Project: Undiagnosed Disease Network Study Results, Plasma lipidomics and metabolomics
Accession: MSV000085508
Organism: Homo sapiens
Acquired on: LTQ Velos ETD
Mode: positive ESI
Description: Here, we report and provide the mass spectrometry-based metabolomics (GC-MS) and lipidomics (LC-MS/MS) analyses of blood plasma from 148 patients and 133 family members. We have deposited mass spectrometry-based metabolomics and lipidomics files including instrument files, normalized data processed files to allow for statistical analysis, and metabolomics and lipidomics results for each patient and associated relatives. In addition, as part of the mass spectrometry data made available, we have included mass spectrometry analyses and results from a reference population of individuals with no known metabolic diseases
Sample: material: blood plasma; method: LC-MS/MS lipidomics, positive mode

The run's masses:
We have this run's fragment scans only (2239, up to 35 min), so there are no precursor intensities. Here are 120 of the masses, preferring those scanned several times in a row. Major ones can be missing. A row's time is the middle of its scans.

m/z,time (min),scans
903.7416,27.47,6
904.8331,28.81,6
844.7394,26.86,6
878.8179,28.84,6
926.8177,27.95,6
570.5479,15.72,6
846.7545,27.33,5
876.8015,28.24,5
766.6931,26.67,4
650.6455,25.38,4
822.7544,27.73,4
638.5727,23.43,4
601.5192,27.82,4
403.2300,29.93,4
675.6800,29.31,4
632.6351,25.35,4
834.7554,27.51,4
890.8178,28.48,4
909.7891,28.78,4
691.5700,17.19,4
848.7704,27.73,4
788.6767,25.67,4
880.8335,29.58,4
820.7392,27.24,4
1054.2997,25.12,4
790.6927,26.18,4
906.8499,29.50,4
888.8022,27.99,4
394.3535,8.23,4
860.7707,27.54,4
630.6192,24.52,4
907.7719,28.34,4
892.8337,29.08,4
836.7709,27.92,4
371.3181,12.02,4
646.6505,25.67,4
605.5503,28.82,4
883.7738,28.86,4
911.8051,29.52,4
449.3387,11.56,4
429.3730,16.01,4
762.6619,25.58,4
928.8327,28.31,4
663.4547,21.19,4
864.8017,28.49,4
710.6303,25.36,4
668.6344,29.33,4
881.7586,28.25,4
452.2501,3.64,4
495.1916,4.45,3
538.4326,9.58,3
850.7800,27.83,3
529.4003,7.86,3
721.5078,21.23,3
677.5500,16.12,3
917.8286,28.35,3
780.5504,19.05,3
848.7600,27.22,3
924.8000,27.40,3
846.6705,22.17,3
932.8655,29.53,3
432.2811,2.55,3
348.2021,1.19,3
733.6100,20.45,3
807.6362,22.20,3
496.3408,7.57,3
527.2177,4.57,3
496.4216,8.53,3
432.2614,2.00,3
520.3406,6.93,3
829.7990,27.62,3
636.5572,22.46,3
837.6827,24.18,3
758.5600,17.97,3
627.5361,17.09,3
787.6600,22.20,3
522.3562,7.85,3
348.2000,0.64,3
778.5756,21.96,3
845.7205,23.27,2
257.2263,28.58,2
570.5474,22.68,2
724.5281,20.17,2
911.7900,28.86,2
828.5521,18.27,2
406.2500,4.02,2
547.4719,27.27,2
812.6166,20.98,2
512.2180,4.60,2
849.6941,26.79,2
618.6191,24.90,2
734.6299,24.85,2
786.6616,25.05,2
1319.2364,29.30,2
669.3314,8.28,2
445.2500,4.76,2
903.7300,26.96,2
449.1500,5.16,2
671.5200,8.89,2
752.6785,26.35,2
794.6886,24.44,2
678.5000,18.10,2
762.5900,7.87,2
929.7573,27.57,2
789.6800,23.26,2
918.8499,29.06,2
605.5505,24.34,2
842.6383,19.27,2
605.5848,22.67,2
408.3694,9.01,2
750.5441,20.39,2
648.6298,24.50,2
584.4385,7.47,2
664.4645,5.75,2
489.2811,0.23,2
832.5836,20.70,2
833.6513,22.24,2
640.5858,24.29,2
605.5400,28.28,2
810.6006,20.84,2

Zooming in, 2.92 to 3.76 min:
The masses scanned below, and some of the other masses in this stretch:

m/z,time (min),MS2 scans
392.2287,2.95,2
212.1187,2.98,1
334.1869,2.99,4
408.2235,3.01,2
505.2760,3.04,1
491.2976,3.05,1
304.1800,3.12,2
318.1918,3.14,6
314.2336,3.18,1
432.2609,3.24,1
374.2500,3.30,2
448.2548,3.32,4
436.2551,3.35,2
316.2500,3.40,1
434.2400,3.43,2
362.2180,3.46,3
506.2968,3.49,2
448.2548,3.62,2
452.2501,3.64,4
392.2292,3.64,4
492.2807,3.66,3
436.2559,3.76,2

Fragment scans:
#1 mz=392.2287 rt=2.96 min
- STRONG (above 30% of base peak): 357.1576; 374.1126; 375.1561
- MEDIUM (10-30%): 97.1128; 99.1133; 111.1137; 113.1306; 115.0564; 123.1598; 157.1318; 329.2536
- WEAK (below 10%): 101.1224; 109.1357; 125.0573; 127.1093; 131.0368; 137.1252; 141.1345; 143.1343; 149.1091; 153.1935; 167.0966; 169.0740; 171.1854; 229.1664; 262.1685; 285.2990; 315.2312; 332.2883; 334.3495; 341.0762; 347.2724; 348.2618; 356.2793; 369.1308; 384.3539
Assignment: Tentative composition C19H30N5O4+. This scan alone may not settle the call. Much of the strong signal is not assigned to this ion.

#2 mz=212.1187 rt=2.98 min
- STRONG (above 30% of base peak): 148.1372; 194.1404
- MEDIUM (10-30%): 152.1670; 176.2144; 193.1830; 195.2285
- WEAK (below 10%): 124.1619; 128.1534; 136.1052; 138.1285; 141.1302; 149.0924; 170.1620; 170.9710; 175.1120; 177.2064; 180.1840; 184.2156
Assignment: Tentative composition C13H14N3+. This scan alone may not settle the call. Much of the strong signal is not assigned to this ion.

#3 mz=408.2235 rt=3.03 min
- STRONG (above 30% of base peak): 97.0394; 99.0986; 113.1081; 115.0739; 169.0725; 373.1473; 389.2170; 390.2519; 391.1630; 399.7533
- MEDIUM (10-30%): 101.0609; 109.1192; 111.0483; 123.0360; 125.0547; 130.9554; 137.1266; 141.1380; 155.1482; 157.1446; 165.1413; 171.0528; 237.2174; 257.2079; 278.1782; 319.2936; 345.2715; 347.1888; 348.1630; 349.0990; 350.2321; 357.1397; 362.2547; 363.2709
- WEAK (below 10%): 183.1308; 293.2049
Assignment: Small ions: 169.0725 C6H9N4O2+, 157.1446 C7H17N4+, 113.1081 C6H13N2+, 97.0394 C4H5N2O+.

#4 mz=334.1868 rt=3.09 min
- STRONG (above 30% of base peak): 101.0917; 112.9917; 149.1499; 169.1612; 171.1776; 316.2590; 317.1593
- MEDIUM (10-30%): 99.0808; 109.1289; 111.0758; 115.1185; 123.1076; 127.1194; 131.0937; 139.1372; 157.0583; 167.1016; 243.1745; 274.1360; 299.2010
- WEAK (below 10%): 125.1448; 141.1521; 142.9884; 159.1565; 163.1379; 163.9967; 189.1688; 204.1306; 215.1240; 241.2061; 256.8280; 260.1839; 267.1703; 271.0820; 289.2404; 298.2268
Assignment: The ion is C15H28NO7+. This scan alone may not settle the call. Much of the strong signal is not assigned to this ion.

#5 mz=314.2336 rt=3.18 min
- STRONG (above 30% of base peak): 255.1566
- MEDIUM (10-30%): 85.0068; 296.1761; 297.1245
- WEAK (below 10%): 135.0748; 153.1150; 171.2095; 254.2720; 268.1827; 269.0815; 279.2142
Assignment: The ion is C17H32NO4+. This scan alone may not settle the call.

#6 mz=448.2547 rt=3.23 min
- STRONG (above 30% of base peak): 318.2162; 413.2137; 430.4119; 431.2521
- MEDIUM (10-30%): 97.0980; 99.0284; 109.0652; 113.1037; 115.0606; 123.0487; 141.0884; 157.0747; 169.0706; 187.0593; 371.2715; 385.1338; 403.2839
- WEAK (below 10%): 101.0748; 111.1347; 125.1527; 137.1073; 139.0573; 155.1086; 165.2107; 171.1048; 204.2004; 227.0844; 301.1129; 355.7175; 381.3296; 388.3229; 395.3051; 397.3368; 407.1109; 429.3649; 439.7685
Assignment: Small ions: 137.1073 C8H13N2+, 109.0652 C7H9O+.

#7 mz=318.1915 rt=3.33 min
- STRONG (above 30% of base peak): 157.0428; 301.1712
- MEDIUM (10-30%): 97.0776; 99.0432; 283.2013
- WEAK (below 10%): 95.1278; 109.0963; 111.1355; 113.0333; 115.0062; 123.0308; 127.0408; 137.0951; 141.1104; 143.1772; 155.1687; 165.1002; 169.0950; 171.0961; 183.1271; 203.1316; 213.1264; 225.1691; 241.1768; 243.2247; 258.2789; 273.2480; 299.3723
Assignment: The ion is C15H28NO6+. This scan alone may not settle the call. Much of the strong signal is not assigned to this ion.

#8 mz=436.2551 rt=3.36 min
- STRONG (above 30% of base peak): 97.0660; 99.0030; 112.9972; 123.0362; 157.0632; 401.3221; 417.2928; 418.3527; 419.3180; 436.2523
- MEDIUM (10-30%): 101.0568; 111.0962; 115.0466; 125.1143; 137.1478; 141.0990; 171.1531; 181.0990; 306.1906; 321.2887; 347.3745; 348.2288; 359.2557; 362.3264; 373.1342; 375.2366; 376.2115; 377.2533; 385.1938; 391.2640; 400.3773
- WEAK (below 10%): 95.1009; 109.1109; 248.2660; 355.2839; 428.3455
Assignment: Tentative composition C20H38NO9+. This scan alone may not settle the call. Much of the strong signal is not assigned to this ion.

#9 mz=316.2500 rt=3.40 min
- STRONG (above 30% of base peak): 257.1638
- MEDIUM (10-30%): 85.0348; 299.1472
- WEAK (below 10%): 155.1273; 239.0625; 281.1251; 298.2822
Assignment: The ion is C17H34NO4+. This scan alone may not settle the call.

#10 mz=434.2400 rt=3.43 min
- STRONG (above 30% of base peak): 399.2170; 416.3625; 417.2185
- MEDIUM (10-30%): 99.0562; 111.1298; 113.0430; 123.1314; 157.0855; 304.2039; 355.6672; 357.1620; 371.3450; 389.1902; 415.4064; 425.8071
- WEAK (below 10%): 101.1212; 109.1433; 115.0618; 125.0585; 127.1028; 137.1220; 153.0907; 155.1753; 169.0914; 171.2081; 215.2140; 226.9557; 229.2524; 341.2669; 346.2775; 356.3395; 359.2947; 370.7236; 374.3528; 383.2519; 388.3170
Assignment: Tentative composition C20H36NO9+. This scan alone may not settle the call.

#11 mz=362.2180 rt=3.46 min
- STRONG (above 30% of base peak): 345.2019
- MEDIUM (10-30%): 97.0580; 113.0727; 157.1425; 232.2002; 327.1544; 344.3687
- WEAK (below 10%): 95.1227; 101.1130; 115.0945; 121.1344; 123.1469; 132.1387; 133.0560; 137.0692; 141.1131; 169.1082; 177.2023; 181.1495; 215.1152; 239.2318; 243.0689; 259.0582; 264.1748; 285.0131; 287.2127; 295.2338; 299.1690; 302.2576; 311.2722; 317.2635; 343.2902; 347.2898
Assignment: The ion is C17H32NO7+. This scan alone may not settle the call. Much of the strong signal is not assigned to this ion.

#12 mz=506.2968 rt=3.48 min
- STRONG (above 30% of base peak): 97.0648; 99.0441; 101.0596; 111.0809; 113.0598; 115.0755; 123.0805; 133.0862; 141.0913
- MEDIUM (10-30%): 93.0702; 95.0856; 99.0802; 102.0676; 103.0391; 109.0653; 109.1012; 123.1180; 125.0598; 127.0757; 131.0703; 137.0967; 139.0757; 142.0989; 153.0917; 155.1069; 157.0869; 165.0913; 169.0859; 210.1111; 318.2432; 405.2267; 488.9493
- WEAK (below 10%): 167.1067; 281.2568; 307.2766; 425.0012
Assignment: Tentative formulas, best first: C24H44NO10+, score 0.83; C25H48NO5S2+, score 0.09. The first would be C24H40O10 as [M+NH4]+. If C24H44NO10+: assigned product ions: 405.2267 C23H33O6+, 169.0859 C9H13O3+, 167.1067 C10H15O2+, 165.0913 C10H13O2+, 157.0869 C8H13O3+, 155.1069 C9H15O2+, 153.0917 C9H13O2+, 141.0913 C8H13O2+, 139.0757 C8H11O2+, 137.0967 C9H13O+, 133.0862 C6H13O3+, 131.0703 C6H11O3+, 127.0757 C7H11O2+, 125.0598 C7H9O2+, 123.1180 C9H15+, 123.0805 C8H11O+, 115.0755 C6H11O2+, 113.0598 C6H9O2+, 111.0809 C7H11O+, 109.1012 C8H13+, 109.0653 C7H9O+, 103.0391 C4H7O3+, 101.0596 C5H9O2+, 99.0802 C6H11O+, 99.0441 C5H7O2+, 97.0648 C6H9O+, 95.0856 C7H11+, 93.0702 C7H9+.

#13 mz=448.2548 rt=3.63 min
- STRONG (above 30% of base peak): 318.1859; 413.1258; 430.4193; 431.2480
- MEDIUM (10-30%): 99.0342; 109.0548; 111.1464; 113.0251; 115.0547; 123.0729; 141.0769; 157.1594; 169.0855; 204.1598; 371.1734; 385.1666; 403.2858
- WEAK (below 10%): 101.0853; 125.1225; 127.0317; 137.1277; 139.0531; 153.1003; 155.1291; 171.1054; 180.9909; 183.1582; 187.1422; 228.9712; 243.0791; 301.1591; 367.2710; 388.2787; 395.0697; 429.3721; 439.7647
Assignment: Small ions: 157.1594 C10H21O+, 141.0769 C5H9N4O+, 115.0547 C9H7+.

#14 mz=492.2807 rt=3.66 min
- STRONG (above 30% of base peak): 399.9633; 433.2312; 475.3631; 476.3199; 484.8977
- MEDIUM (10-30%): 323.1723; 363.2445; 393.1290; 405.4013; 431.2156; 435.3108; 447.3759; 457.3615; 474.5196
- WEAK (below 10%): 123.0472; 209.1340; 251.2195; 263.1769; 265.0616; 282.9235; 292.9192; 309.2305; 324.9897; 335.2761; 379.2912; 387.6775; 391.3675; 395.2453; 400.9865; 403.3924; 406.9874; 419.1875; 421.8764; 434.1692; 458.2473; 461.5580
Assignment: Tentative composition C23H42NO10+. This scan alone may not settle the call. Much of the strong signal is not assigned to this ion.

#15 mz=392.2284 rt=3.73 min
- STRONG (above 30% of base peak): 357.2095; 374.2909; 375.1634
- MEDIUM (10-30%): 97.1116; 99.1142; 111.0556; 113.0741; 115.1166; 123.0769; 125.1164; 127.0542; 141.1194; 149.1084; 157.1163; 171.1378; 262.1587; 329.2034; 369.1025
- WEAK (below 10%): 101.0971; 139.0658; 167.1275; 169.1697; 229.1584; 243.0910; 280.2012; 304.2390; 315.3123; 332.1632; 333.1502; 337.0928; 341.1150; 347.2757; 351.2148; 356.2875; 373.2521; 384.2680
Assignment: Small ions: 169.1697 C10H21N2+, 127.0542 C10H7+, 111.0556 C5H7N2O+.

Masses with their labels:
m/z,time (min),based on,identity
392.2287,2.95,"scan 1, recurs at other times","tentatively C19H30N5O4+ (the spectrum may be mixed) (perhaps background, or a peak's tail)"
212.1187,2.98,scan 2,tentatively C13H14N3+ (the spectrum may be mixed)
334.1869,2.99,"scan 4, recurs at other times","probably C15H28NO7+ (the spectrum may be mixed) (perhaps background, or a peak's tail)"
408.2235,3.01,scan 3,not assigned
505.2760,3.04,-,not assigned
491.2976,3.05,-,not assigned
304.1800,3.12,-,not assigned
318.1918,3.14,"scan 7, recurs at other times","probably C15H28NO6+ (the spectrum may be mixed) (perhaps background, or a peak's tail)"
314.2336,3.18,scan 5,probably C17H32NO4+
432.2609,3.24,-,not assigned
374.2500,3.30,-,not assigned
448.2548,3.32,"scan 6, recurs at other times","not assigned (perhaps background, or a peak's tail)"
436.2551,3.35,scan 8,tentatively C20H38NO9+ (the spectrum may be mixed)
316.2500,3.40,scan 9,probably C17H34NO4+
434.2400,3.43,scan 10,tentatively C20H36NO9+
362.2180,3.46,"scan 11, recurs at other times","probably C17H32NO7+ (the spectrum may be mixed) (perhaps background, or a peak's tail)"
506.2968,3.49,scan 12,not assigned
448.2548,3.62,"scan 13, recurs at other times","not assigned (perhaps background, or a peak's tail)"
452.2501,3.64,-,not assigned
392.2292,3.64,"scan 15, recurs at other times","not assigned (perhaps background, or a peak's tail)"
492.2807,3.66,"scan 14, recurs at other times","tentatively C23H42NO10+ (the spectrum may be mixed) (perhaps background, or a peak's tail)"
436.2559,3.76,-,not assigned